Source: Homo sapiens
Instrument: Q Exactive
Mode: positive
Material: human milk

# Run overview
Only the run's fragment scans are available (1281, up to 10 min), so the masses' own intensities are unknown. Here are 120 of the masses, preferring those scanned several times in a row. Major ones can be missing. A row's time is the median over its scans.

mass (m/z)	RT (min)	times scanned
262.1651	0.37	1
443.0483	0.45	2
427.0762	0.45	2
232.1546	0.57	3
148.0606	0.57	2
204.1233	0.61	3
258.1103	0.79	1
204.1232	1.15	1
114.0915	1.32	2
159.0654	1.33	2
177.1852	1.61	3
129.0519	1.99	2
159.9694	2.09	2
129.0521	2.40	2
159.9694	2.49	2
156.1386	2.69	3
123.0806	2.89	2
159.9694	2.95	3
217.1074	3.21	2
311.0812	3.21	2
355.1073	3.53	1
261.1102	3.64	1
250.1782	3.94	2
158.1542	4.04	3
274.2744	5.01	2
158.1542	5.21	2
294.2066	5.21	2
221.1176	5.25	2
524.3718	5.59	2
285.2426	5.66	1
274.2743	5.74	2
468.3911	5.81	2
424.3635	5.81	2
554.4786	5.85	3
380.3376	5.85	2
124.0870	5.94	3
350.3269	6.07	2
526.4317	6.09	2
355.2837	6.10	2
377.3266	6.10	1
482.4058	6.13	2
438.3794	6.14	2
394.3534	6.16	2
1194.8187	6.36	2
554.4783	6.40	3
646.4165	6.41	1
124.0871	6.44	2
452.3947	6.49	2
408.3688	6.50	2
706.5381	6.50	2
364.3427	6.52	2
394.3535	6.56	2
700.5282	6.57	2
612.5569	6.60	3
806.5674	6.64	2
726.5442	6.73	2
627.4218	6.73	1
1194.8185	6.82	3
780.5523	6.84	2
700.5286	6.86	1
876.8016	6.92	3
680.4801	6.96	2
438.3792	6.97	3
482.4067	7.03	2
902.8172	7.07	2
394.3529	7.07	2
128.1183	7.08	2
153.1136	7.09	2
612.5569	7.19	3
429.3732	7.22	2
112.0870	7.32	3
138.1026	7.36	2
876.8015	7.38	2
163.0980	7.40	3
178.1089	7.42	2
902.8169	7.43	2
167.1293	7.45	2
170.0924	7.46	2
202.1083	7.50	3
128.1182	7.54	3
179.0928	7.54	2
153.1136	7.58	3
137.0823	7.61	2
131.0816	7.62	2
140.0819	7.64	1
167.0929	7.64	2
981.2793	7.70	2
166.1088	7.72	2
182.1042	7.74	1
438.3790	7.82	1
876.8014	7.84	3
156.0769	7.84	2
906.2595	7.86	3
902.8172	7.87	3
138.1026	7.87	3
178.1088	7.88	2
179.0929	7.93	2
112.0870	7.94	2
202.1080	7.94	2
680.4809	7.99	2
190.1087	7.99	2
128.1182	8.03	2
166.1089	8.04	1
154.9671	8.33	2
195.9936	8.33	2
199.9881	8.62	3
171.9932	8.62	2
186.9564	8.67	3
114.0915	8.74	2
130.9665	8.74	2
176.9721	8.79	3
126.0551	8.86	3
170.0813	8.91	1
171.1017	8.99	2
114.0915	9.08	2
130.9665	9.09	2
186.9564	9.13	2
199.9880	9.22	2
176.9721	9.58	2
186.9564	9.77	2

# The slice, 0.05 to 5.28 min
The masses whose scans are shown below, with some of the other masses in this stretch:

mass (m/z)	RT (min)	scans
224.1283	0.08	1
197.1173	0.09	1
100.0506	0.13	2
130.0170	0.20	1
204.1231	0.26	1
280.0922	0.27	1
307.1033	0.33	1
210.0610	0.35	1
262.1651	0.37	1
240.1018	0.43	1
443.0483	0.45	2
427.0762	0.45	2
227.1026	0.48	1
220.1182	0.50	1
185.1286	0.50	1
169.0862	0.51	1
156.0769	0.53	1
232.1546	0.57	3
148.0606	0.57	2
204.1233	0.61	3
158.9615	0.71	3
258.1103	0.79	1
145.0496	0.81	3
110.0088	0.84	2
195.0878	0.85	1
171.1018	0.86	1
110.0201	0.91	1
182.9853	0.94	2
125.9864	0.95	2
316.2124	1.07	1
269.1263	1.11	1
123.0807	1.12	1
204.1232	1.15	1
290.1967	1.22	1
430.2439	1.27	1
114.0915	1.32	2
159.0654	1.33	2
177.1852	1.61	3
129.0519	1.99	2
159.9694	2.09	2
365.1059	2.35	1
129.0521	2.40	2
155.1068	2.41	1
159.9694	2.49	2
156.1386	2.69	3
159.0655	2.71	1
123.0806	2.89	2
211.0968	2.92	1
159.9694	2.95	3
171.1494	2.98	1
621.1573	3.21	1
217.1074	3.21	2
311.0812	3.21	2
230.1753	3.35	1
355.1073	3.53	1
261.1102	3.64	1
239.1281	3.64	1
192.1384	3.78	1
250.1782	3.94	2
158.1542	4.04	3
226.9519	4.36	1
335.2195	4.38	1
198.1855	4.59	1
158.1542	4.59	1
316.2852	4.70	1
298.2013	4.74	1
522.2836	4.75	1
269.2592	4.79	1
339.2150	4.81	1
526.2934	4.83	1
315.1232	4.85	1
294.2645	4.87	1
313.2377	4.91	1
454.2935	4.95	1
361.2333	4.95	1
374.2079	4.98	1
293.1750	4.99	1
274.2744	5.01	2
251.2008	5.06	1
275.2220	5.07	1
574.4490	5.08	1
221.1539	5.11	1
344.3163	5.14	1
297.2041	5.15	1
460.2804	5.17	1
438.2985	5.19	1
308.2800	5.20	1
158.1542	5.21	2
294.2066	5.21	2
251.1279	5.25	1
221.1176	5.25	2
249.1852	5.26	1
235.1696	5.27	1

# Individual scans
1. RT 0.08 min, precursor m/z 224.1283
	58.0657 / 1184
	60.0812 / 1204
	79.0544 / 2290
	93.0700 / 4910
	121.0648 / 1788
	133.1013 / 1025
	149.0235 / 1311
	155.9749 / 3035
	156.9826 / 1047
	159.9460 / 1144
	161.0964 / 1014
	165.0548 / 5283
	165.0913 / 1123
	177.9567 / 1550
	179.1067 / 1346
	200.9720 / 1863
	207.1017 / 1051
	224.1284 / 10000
Ion formula C12H18NO3+; adduct and structure open. (p = 0.98).
Peak assignments: 79.0544 C6H7+; 93.0700 C7H9+; 121.0648 C8H9O+; 133.1013 C10H13+ (C2H5NO3 lost); 161.0964 C11H13O+ (CH5NO2 lost); 165.0548 C9H9O3+ (C3H9N lost); 165.0913 C10H13O2+ (C2H5NO lost); 179.1067 C11H15O2+ (CH3NO lost); 207.1017 C12H15O3+ (NH3 lost); 224.1284 C12H18NO3+ precursor

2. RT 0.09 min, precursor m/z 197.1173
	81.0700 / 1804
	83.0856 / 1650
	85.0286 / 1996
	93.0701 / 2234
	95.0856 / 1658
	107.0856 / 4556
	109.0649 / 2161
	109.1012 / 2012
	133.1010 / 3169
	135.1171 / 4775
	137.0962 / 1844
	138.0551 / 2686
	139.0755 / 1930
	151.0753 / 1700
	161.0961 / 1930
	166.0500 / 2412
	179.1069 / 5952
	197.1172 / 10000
Ion formula C11H17O3+; adduct and structure open. (p = 1.00).
Peak assignments: 81.0700 C6H9+; 83.0856 C6H11+; 85.0286 C4H5O2+; 93.0701 C7H9+; 95.0856 C7H11+; 107.0856 C8H11+ (C3H6O3 lost); 109.0649 C7H9O+ (C4H8O2 lost); 109.1012 C8H13+ (C3H4O3 lost); 133.1010 C10H13+ (CH2O2 + H2O lost); 135.1171 C10H15+ (CH2O3 lost); 137.0962 C9H13O+ (C2H4O2 lost); 139.0755 C8H11O2+ (C3H6O lost); 151.0753 C9H11O2+ (C2H6O lost); 161.0961 C11H13O+ (2 H2O lost); 179.1069 C11H15O2+ (H2O lost); 197.1172 C11H17O3+ precursor

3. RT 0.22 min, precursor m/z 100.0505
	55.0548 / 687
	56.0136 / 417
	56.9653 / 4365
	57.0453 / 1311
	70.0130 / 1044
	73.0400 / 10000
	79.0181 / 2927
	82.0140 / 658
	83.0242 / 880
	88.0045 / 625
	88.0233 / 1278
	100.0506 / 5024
Likely formula C3H5N3O ([M+H]+, ion C3H6N3O+). (p = 0.94).
Ranked candidates for C3H5N3O [M+H]+: cyanomethylurea, N#CCNC(N)=O: 0.12; 5-amino-1H-imidazol-4-ol, Nc1[nH]cnc1O: 0.07; N=C1OC(=N)C1N (in silico): 0.06; 4-amino-1,3-dihydroimidazol-2-one, Nc1c[nH]c(=O)[nH]1: 0.05; 2,5-dihydro-1H-1,3,5-triazin-6-one, O=C1NC=NCN1: 0.05; other: 0.65
Peak assignments: 56.0136 C2H2NO+ (CH4N2 lost); 57.0453 C2H5N2+ (HNCO lost); 73.0400 C2H5N2O+ (HCN lost); 83.0242 C3H3N2O+ (NH3 lost); 100.0506 C3H6N3O+ precursor

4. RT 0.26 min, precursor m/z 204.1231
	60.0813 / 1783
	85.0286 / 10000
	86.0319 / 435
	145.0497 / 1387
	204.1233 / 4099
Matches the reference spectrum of Acetylcarnitine. Formula C9H18NO4, ion [M]+, structure C(C)(=O)OC(CC(=O)O)C[N+](C)(C)C. Compound class: Lipids and lipid-like molecules > Fatty Acyls.
Peak assignments: 60.0813 C3H10N+ protonated trimethylamine; 85.0286 C4H5O2+ acylcarnitine marker; 145.0497 C6H9O4+ (C3H9N lost); 204.1233 C9H18NO4+ precursor

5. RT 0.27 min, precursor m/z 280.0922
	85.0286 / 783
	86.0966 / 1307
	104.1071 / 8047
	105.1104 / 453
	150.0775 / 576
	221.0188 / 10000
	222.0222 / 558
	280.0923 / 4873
Glycero-3-phosphocholine, C[N+](C)(C)CCOP(=O)([O-])OCC(O)CO; C8H20NO6P, [M+Na]+. No standard was run. (p = 0.96). Class: Glycerophospholipids.
Ranked candidates for C8H20NO6P [M+Na]+: Glycero-3-phosphocholine, C[N+](C)(C)CCOP(=O)([O-])OCC(O)CO: 0.96; other: 0.04
Peak assignments: 85.0286 C4H5O2+; 86.0966 C5H12N+; 104.1071 C5H14NO+ choline; 221.0188 C5H11NaO6P+ (C3H9N lost); 280.0923 C8H20NNaO6P+ precursor

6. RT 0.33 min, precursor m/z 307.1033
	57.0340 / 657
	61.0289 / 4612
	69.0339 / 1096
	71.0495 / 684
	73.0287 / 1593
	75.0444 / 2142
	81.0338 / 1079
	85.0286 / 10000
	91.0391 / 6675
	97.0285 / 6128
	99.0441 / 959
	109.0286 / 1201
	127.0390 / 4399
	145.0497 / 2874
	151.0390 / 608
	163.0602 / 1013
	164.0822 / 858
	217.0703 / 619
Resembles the [M+H-H2O]+ spectrum of Melibiose (OCC1OC(OCC2OC(O)C(O)C(O)C2O)C(O)C(O)C1O, m/z 325.1129); the precursor differs by -H2O. Ion formula C12H19O9+. The scaffold is a hypothesis.
Peak assignments: 57.0340 C3H5O+; 61.0289 C2H5O2+; 69.0339 C4H5O+; 71.0495 C4H7O+; 73.0287 C3H5O2+; 81.0338 C5H5O+; 85.0286 C4H5O2+; 91.0391 C3H7O3+; 97.0285 C5H5O2+; 99.0441 C5H7O2+; 109.0286 C6H5O2+; 127.0390 C6H7O3+; 145.0497 C6H9O4+; 163.0602 C6H11O5+

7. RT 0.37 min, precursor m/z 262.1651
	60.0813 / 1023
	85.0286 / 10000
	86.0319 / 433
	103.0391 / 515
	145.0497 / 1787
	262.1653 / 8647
Fragments are those of a acylcarnitine. Mass fits CAR 5:0;O, C12H23NO5, as [M+H]+.
Peak assignments: 60.0813 C3H10N+; 85.0286 C4H5O2+; 103.0391 C4H7O3+; 145.0497 C6H9O4+; 262.1653 C12H24NO5+ precursor

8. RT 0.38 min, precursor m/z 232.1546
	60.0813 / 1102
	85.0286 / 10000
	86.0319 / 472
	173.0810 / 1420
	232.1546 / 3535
C11H21NO4, seen as [M+H]+: CAR 4:0. Class: acylcarnitine.
Peak assignments: 60.0813 C3H10N+; 85.0286 C4H5O2+; 173.0810 C8H13O4+ (C3H9N lost); 232.1546 C11H22NO4+ precursor

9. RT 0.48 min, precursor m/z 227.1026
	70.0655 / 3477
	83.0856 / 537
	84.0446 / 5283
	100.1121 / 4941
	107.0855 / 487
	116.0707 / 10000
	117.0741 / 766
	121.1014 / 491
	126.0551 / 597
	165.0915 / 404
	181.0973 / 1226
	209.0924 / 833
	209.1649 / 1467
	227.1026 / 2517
Likely formula C10H14N2O4 ([M+H]+, ion C10H15N2O4+). (p = 0.92). Class: Carboxylic acids and derivatives.
Peak assignments: 70.0655 C4H8N+; 83.0856 C6H11+; 84.0446 C4H6NO+; 107.0855 C8H11+; 116.0707 C5H10NO2+; 121.1014 C9H13+; 126.0551 C6H8NO2+; 181.0973 C9H13N2O2+ (CH2O2 lost); 209.0924 C10H13N2O3+ (H2O lost); 227.1026 C10H15N2O4+ precursor

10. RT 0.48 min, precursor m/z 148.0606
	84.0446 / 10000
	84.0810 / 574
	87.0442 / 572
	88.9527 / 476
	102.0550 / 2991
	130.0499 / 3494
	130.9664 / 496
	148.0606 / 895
Putatively glutamic acid (C5H9NO4, [M+H]+): NC(CCC(=O)O)C(=O)O. Class: Organic acids and derivatives > Carboxylic acids and derivatives.
Peak assignments: 84.0446 C4H6NO+ (CH2O2 + H2O lost); 102.0550 C4H8NO2+ (CH2O2 lost); 130.0499 C5H8NO3+ (H2O lost); 148.0606 C5H10NO4+ precursor

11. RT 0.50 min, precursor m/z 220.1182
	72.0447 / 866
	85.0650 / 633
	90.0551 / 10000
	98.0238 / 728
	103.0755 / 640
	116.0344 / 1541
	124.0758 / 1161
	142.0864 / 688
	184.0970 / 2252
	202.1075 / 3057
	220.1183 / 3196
pantothenic acid, C9H17NO5, [M+H]+, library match (level 2). SMILES O=C(O)CCNC(=O)C(O)C(C)(C)CO. (Organic oxygen compounds / Organooxygen compounds).
Peak assignments: 72.0447 C3H6NO+; 85.0650 C5H9O+; 90.0551 C3H8NO2+; 98.0238 C4H4NO2+; 103.0755 C5H11O2+; 116.0344 C4H6NO3+; 124.0758 C7H10NO+; 142.0864 C7H12NO2+ (C2H6O3 lost); 184.0970 C9H14NO3+ (2 H2O lost); 202.1075 C9H16NO4+ (H2O lost); 220.1183 C9H18NO5+ precursor

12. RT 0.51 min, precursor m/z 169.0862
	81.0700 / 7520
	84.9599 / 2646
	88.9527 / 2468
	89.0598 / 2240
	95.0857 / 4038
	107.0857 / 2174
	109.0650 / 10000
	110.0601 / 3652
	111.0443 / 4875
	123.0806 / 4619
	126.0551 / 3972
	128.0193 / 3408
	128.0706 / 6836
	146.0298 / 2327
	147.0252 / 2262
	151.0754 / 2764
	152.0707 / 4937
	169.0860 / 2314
Ion formula C9H13O3+; adduct and structure open. (p = 0.98).
Ranked candidates for C9H12O3 [M+H]+: methylhexahydrophthalic anhydride, CC12CCCCC1C(=O)OC2=O: 0.14; 5-methyl-3a,4,5,6,7,7a-hexahydro-2-benzofuran-1,3-dione, CC1CCC2C(=O)OC(=O)C2C1: 0.07; other: 0.79
Peak assignments: 81.0700 C6H9+ (C3H4O3 lost); 89.0598 C4H9O2+ (C5H4O lost); 95.0857 C7H11+ (C2H2O3 lost); 107.0857 C8H11+ (CH2O3 lost); 109.0650 C7H9O+ (C2H4O2 lost); 111.0443 C6H7O2+ (C3H6O lost); 123.0806 C8H11O+ (CH2O2 lost); 151.0754 C9H11O2+ (H2O lost); 169.0860 C9H13O3+ precursor

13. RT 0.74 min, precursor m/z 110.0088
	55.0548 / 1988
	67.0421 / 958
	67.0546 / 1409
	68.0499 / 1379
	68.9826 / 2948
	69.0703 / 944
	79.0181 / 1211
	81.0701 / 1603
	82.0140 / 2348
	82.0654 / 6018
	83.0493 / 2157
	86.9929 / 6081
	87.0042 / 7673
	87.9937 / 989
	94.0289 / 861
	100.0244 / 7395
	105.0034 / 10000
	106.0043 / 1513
Probably not a sample metabolite as such: magnesium adduct ion, MgC3H4NO2+. (p = 0.96)

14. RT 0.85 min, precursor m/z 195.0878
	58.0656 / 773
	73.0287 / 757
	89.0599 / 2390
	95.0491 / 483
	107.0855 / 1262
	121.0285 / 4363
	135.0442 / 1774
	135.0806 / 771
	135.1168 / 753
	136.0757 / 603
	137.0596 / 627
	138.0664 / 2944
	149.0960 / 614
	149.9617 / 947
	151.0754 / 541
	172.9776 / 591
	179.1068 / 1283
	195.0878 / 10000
Best ion formula, uncertain: C8H11N4O2+. (p = 0.66).
Peak assignments: 58.0656 C3H8N+; 73.0287 C3H5O2+; 95.0491 C6H7O+; 138.0664 C6H8N3O+ (C2H3NO lost); 195.0878 C8H11N4O2+ precursor

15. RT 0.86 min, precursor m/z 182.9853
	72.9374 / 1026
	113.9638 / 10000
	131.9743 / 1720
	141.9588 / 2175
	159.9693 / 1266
Likely inorganic or metal-containing ion. (p = 0.80)

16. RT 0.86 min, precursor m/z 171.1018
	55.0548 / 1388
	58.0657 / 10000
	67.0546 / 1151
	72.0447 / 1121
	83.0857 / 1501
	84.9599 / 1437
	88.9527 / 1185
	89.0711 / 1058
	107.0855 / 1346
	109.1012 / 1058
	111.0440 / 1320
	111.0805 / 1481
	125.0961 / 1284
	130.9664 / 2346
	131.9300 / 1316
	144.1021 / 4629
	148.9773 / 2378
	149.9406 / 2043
Likely formula C9H14O3 ([M+H]+, ion C9H15O3+). Some main peaks are unassigned, so the spectrum may be mixed.

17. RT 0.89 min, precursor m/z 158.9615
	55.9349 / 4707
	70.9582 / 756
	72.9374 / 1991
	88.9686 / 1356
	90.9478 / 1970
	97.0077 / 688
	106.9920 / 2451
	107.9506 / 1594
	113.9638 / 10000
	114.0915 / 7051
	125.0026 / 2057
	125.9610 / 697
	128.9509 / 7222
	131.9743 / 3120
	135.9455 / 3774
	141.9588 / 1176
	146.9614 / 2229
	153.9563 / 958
Likely salt cluster ion. (p = 0.80)

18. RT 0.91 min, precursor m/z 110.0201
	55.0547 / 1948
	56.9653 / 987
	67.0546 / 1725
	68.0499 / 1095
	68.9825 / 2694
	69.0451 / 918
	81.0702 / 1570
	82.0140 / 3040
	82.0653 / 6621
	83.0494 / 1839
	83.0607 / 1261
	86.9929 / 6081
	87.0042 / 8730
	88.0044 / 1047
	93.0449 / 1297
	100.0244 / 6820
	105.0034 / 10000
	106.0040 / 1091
Likely inorganic or metal-containing ion. (p = 0.65)

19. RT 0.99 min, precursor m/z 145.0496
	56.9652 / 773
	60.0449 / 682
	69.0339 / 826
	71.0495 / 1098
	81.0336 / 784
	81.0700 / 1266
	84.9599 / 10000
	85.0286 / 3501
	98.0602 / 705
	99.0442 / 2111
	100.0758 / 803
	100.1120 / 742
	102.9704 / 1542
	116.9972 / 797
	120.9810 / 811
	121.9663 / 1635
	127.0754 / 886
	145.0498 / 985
Ion formula C6H9O4+; adduct and structure open. Some main peaks are unassigned, so the spectrum may be mixed.

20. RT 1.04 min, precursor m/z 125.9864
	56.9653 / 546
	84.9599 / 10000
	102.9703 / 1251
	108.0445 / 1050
Probably not a sample metabolite as such: calcium adduct ion, CaC3H4NO2+. (p = 0.65)

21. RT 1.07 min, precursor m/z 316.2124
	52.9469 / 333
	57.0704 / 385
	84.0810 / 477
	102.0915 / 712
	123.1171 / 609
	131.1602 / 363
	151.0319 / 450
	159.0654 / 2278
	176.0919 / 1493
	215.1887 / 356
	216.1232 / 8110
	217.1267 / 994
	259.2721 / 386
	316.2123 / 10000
[M+H]+ of C16H29NO5; best candidate, uncertain: COC(=O)CCC(=O)OCCN1C(C)(C)CC(O)CC1(C)C. (p = 0.62).
Ranked candidates for C16H29NO5 [M+H]+: COC(=O)CCC(=O)OCCN1C(C)(C)CC(O)CC1(C)C: 0.62; C=C(CC(=O)OC)OOCCN1C(C)(C)CC(O)CC1(C)C: 0.06; COC(=O)CCC(=O)OCCN1C(C)(C)CCC(O)C1(C)C: 0.03; other: 0.29
Peak assignments: 57.0704 C4H9+; 84.0810 C5H10N+; 102.0915 C5H12NO+; 123.1171 C9H15+; 159.0654 C7H11O4+; 176.0919 C7H14NO4+; 216.1232 C10H18NO4+; 316.2123 C16H30NO5+ precursor

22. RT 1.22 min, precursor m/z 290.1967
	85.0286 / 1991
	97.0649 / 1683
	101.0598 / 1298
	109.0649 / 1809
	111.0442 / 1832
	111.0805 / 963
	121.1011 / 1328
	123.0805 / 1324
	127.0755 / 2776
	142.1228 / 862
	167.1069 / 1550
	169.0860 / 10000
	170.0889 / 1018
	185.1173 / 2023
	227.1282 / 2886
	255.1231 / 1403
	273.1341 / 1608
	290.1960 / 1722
Best ion formula, uncertain: C14H28NO5+. (p = 0.55).
Peak assignments: 85.0286 C4H5O2+; 97.0649 C6H9O+; 101.0598 C5H9O2+; 109.0649 C7H9O+; 111.0442 C6H7O2+; 111.0805 C7H11O+; 121.1011 C9H13+; 123.0805 C8H11O+; 127.0755 C7H11O2+; 185.1173 C10H17O3+; 227.1282 C12H19O4+; 290.1960 C14H28NO5+ precursor

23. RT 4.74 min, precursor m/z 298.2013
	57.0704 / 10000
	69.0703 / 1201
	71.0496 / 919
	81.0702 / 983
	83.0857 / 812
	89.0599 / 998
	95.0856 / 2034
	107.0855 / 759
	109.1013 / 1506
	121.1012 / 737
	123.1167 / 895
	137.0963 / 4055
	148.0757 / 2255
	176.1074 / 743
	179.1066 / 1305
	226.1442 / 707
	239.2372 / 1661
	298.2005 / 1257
Ion formula C16H28NO4+; adduct and structure open. (p = 1.00).
Peak assignments: 57.0704 C4H9+; 69.0703 C5H9+; 71.0496 C4H7O+; 81.0702 C6H9+; 83.0857 C6H11+; 95.0856 C7H11+; 107.0855 C8H11+; 109.1013 C8H13+; 121.1012 C9H13+; 123.1167 C9H15+; 137.0963 C9H13O+; 179.1066 C11H15O2+; 226.1442 C12H20NO3+ (C4H8O lost); 298.2005 C16H28NO4+ precursor

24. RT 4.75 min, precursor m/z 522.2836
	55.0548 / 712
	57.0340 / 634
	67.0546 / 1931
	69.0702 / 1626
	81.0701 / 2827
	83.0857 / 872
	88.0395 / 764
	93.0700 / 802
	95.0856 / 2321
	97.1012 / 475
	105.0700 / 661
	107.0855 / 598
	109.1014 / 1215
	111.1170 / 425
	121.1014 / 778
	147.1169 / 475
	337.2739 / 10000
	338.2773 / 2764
Ion formula C24H45NO9P+; adduct and structure open. (p = 0.99).
Peak assignments: 55.0548 C4H7+; 57.0340 C3H5O+; 67.0546 C5H7+; 69.0702 C5H9+; 81.0701 C6H9+; 83.0857 C6H11+; 88.0395 C3H6NO2+; 93.0700 C7H9+; 95.0856 C7H11+; 97.1012 C7H13+; 105.0700 C8H9+; 107.0855 C8H11+; 109.1014 C8H13+; 111.1170 C8H15+; 121.1014 C9H13+; 147.1169 C11H15+; 337.2739 C21H37O3+

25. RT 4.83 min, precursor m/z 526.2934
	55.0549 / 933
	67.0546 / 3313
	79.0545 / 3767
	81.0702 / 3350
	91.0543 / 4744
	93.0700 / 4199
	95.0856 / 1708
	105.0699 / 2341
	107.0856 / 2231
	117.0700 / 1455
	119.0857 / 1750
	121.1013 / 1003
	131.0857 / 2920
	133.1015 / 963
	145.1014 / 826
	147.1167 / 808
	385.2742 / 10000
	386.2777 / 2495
LPE 22:6, C27H44NO7P, [M+H]+; lysophosphatidylethanolamine by its class-specific fragments.
Peak assignments: 55.0549 C4H7+; 67.0546 C5H7+; 79.0545 C6H7+; 81.0702 C6H9+; 91.0543 C7H7+; 93.0700 C7H9+; 95.0856 C7H11+; 105.0699 C8H9+; 107.0856 C8H11+; 117.0700 C9H9+; 119.0857 C9H11+; 121.1013 C9H13+; 131.0857 C10H11+; 133.1015 C10H13+; 145.1014 C11H13+; 147.1167 C11H15+; 385.2742 C25H37O3+

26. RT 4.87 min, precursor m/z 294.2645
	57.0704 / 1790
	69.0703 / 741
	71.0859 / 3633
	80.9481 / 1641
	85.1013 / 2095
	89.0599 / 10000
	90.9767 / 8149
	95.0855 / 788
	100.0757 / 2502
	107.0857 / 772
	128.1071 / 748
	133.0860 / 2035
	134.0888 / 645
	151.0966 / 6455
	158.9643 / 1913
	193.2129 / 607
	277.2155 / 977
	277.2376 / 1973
Ion formula C15H36NO4+; adduct and structure open. (p = 0.96). Class: Organooxygen compounds.
Peak assignments: 57.0704 C4H9+; 69.0703 C5H9+; 71.0859 C5H11+; 85.1013 C6H13+; 95.0855 C7H11+; 107.0857 C8H11+; 151.0966 C6H15O4+; 277.2376 C15H33O4+ (NH3 lost)

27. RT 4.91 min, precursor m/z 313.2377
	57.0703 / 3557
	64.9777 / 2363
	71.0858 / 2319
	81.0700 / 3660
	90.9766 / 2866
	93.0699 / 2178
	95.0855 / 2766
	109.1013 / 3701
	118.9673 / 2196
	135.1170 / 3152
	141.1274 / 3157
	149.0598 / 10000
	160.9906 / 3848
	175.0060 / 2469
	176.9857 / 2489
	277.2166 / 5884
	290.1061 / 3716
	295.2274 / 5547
Ion formula C18H33O4+; adduct and structure open. (p = 0.99).
Peak assignments: 57.0703 C4H9+; 71.0858 C5H11+; 81.0700 C6H9+; 93.0699 C7H9+; 95.0855 C7H11+; 109.1013 C8H13+; 135.1170 C10H15+; 141.1274 C9H17O+; 149.0598 C9H9O2+; 277.2166 C18H29O2+ (2 H2O lost); 295.2274 C18H31O3+ (H2O lost)

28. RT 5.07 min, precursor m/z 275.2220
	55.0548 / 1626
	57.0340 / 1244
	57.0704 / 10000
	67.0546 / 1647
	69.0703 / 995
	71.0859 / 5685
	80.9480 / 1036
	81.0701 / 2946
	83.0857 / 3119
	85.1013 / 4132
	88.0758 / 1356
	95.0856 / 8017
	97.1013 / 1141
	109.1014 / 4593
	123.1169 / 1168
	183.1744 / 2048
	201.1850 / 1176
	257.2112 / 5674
[M+H]+ of MG 12:0, C15H30O4. (p = 0.94).
Peak assignments: 55.0548 C4H7+; 57.0340 C3H5O+; 57.0704 C4H9+; 67.0546 C5H7+; 69.0703 C5H9+; 71.0859 C5H11+; 81.0701 C6H9+; 83.0857 C6H11+; 85.1013 C6H13+; 95.0856 C7H11+; 97.1013 C7H13+; 109.1014 C8H13+; 123.1169 C9H15+; 183.1744 C12H23O+ (C3H8O3 lost); 201.1850 C12H25O2+ (C3H6O2 lost); 257.2112 C15H29O3+ (H2O lost)

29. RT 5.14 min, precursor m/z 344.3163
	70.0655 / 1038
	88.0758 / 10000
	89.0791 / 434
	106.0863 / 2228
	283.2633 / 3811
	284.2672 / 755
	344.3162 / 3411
Tentatively N,N-bis(2-hydroxyethyl)hexadecanamide, CCCCCCCCCCCCCCCC(=O)N(CCO)CCO or a related isomer (C20H41NO3, [M+H]+). (p = 0.66).
Peak assignments: 70.0655 C4H8N+; 88.0758 C4H10NO+; 106.0863 C4H12NO2+; 283.2633 C18H35O2+ (C2H7NO lost); 344.3162 C20H42NO3+ precursor

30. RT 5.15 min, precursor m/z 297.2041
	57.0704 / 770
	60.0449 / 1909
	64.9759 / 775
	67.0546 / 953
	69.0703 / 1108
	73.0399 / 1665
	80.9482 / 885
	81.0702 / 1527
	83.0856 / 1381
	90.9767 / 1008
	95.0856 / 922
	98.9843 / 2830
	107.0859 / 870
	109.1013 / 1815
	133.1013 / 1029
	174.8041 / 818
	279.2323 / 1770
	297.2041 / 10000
Comes out with scan 28, and together they fit one molecule, C15H30O4, as [M+H]+ there and [M+Na]+ here. That would make the ion C15H30NaO4+.

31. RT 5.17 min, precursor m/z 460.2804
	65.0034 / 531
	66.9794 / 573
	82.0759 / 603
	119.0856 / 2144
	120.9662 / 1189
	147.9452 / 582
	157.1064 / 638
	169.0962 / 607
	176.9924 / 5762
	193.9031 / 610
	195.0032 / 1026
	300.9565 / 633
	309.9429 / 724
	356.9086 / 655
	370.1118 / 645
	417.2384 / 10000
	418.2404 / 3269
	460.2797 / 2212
Likely formula C21H44NO6P ([M+Na]+, ion C21H44NNaO6P+). A better scan would help confirm this. (p = 0.92).
Peak assignments: 66.9794 CNaO2+; 119.0856 C9H11+; 176.9924 C3H7NaO5P+; 195.0032 C3H9NaO6P+; 417.2384 C19H39NaO6P+ (C2H5N lost); 460.2797 C21H44NNaO6P+ precursor

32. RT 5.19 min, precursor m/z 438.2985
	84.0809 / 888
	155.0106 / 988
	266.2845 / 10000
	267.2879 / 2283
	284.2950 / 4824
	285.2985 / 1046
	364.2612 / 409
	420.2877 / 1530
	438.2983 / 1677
Comes out with scan 31, and together they fit one molecule, C21H44NO6P, as [M+Na]+ there and [M+H]+ here. C21H44NO6P, [M+H]+: LPE O-16:1 or an isomer (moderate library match). Double-bond position and branching are not determined.
Peak assignments: 84.0809 C5H10N+; 155.0106 C3H8O5P+; 266.2845 C18H36N+; 284.2950 C18H38NO+; 364.2612 C18H39NO4P+ (C3H6O2 lost); 420.2877 C21H43NO5P+ (H2O lost); 438.2983 C21H45NO6P+ precursor

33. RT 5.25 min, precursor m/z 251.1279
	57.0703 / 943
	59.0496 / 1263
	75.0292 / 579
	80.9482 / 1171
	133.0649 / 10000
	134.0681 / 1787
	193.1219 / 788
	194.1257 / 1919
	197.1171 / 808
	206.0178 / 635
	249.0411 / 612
Likely formula C14H18O4 ([M+H]+, ion C14H19O4+). (p = 0.93).
Peak assignments: 57.0703 C4H9+; 59.0496 C3H7O+; 133.0649 C9H9O+; 193.1219 C12H17O2+ (C2H2O2 lost); 197.1171 C11H17O3+ (C3H2O lost)

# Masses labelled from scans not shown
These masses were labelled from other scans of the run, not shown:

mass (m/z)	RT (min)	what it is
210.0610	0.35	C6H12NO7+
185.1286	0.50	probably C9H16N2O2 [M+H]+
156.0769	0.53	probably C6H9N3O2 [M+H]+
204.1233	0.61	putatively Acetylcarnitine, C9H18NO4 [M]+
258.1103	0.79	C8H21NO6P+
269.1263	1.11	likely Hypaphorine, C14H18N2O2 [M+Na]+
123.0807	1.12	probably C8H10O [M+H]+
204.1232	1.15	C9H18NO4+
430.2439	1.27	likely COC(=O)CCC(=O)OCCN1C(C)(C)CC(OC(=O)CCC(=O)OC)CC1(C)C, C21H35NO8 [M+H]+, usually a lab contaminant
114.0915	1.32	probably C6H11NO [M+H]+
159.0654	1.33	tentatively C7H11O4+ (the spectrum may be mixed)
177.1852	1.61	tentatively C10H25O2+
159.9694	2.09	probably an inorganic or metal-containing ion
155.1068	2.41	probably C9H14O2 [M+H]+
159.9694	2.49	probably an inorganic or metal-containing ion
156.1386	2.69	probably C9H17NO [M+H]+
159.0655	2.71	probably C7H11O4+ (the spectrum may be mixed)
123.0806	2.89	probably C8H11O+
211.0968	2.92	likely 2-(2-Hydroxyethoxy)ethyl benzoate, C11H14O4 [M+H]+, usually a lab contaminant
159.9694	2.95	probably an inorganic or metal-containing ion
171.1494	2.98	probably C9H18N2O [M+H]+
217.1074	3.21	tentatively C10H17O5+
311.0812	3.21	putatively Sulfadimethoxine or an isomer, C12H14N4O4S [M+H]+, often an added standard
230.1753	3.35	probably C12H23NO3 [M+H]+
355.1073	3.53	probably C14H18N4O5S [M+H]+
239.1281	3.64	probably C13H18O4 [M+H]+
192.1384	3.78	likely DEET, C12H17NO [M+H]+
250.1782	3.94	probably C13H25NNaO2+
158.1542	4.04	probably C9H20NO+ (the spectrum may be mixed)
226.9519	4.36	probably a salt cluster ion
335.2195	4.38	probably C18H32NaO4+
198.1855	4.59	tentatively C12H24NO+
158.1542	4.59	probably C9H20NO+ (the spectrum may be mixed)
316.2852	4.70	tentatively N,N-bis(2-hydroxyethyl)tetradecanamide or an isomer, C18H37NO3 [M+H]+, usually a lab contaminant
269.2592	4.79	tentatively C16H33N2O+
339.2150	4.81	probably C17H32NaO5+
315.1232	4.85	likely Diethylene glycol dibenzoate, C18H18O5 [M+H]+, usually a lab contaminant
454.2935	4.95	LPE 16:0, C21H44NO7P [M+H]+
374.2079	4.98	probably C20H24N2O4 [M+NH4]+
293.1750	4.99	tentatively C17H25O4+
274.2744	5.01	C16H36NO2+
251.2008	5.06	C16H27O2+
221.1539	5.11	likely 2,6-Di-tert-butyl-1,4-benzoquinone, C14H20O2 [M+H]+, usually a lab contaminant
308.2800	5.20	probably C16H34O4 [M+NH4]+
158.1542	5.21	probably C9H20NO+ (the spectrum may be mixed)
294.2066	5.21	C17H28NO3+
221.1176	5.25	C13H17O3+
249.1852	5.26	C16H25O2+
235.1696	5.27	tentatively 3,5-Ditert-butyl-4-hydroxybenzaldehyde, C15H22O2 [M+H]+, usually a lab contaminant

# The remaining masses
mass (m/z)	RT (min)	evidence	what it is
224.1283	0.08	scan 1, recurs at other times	C12H18NO3+ (perhaps background, or a peak's tail)
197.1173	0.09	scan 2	C11H17O3+
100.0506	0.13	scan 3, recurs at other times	probably C3H5N3O [M+H]+ (perhaps background, or a peak's tail)
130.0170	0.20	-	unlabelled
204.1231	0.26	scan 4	putatively Acetylcarnitine, C9H18NO4 [M]+
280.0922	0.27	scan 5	Glycero-3-phosphocholine, C8H20NO6P [M+Na]+
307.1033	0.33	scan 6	C12H19O9+
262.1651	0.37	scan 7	CAR 5:0;O, C12H23NO5 [M+H]+
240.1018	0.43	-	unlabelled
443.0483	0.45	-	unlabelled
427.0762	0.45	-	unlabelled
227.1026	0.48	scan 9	probably C10H14N2O4 [M+H]+
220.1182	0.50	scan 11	putatively pantothenic acid, C9H17NO5 [M+H]+
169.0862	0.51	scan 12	C9H13O3+
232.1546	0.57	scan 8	putatively CAR 4:0, C11H21NO4 [M+H]+
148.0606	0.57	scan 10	putatively glutamic acid, C5H9NO4 [M+H]+
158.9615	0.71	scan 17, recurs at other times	probably a salt cluster ion (perhaps background, or a peak's tail)
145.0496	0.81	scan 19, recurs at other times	probably C6H9O4+ (the spectrum may be mixed) (perhaps background, or a peak's tail)
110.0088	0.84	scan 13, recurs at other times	probably a magnesium adduct ion (perhaps background, or a peak's tail)
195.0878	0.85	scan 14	tentatively C8H11N4O2+
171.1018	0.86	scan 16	probably C9H14O3 [M+H]+ (the spectrum may be mixed)
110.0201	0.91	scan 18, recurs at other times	probably an inorganic or metal-containing ion (perhaps background, or a peak's tail)
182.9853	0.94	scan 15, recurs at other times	probably an inorganic or metal-containing ion (perhaps background, or a peak's tail)
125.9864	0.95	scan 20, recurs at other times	probably a calcium adduct ion (perhaps background, or a peak's tail)
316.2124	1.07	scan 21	tentatively COC(=O)CCC(=O)OCCN1C(C)(C)CC(O)CC1(C)C, C16H29NO5 [M+H]+, usually a lab contaminant
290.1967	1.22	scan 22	tentatively C14H28NO5+
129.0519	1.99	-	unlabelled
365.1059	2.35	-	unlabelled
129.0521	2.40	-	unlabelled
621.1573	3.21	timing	probably [2M+H]+ of the molecule that gives 311.0812 (putatively Sulfadimethoxine or an isomer), often an added standard
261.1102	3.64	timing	probably [M+Na]+ of the molecule that gives 239.1281 (C13H18O4)
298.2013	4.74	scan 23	C16H28NO4+
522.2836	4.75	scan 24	C24H45NO9P+
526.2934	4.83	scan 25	LPE 22:6, C27H44NO7P [M+H]+
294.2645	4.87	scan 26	C15H36NO4+
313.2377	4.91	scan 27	C18H33O4+
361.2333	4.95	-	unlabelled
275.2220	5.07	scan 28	MG 12:0, C15H30O4 [M+H]+
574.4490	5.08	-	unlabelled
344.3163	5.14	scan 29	tentatively N,N-bis(2-hydroxyethyl)hexadecanamide or an isomer, C20H41NO3 [M+H]+, usually a lab contaminant
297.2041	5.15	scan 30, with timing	probably [M+Na]+ of the molecule that gives 275.2220 (MG 12:0)
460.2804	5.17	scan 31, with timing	probably [M+Na]+ of the molecule that gives 438.2985 (tentatively LPE O-16:1 or an isomer)
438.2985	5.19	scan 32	tentatively LPE O-16:1 or an isomer, C21H44NO6P [M+H]+
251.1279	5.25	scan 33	probably C14H18O4 [M+H]+

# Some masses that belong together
- At 3.21 min, 2 masses probably come from one molecule, putatively Sulfadimethoxine or an isomer (C12H14N4O4S), often an added standard: 311.0812 [M+H]+ and 621.1573 [2M+H]+.
- At 3.64 min, 2 masses probably come from one molecule, C13H18O4: 239.1281 [M+H]+ and 261.1102 [M+Na]+.
- At 5.07 min, 2 masses probably come from one molecule, MG 12:0 (C15H30O4): 275.2220 [M+H]+ and 297.2041 [M+Na]+.
- At 5.19 min, 2 masses probably come from one molecule, tentatively LPE O-16:1 or an isomer (C21H44NO6P): 438.2985 [M+H]+ and 460.2804 [M+Na]+.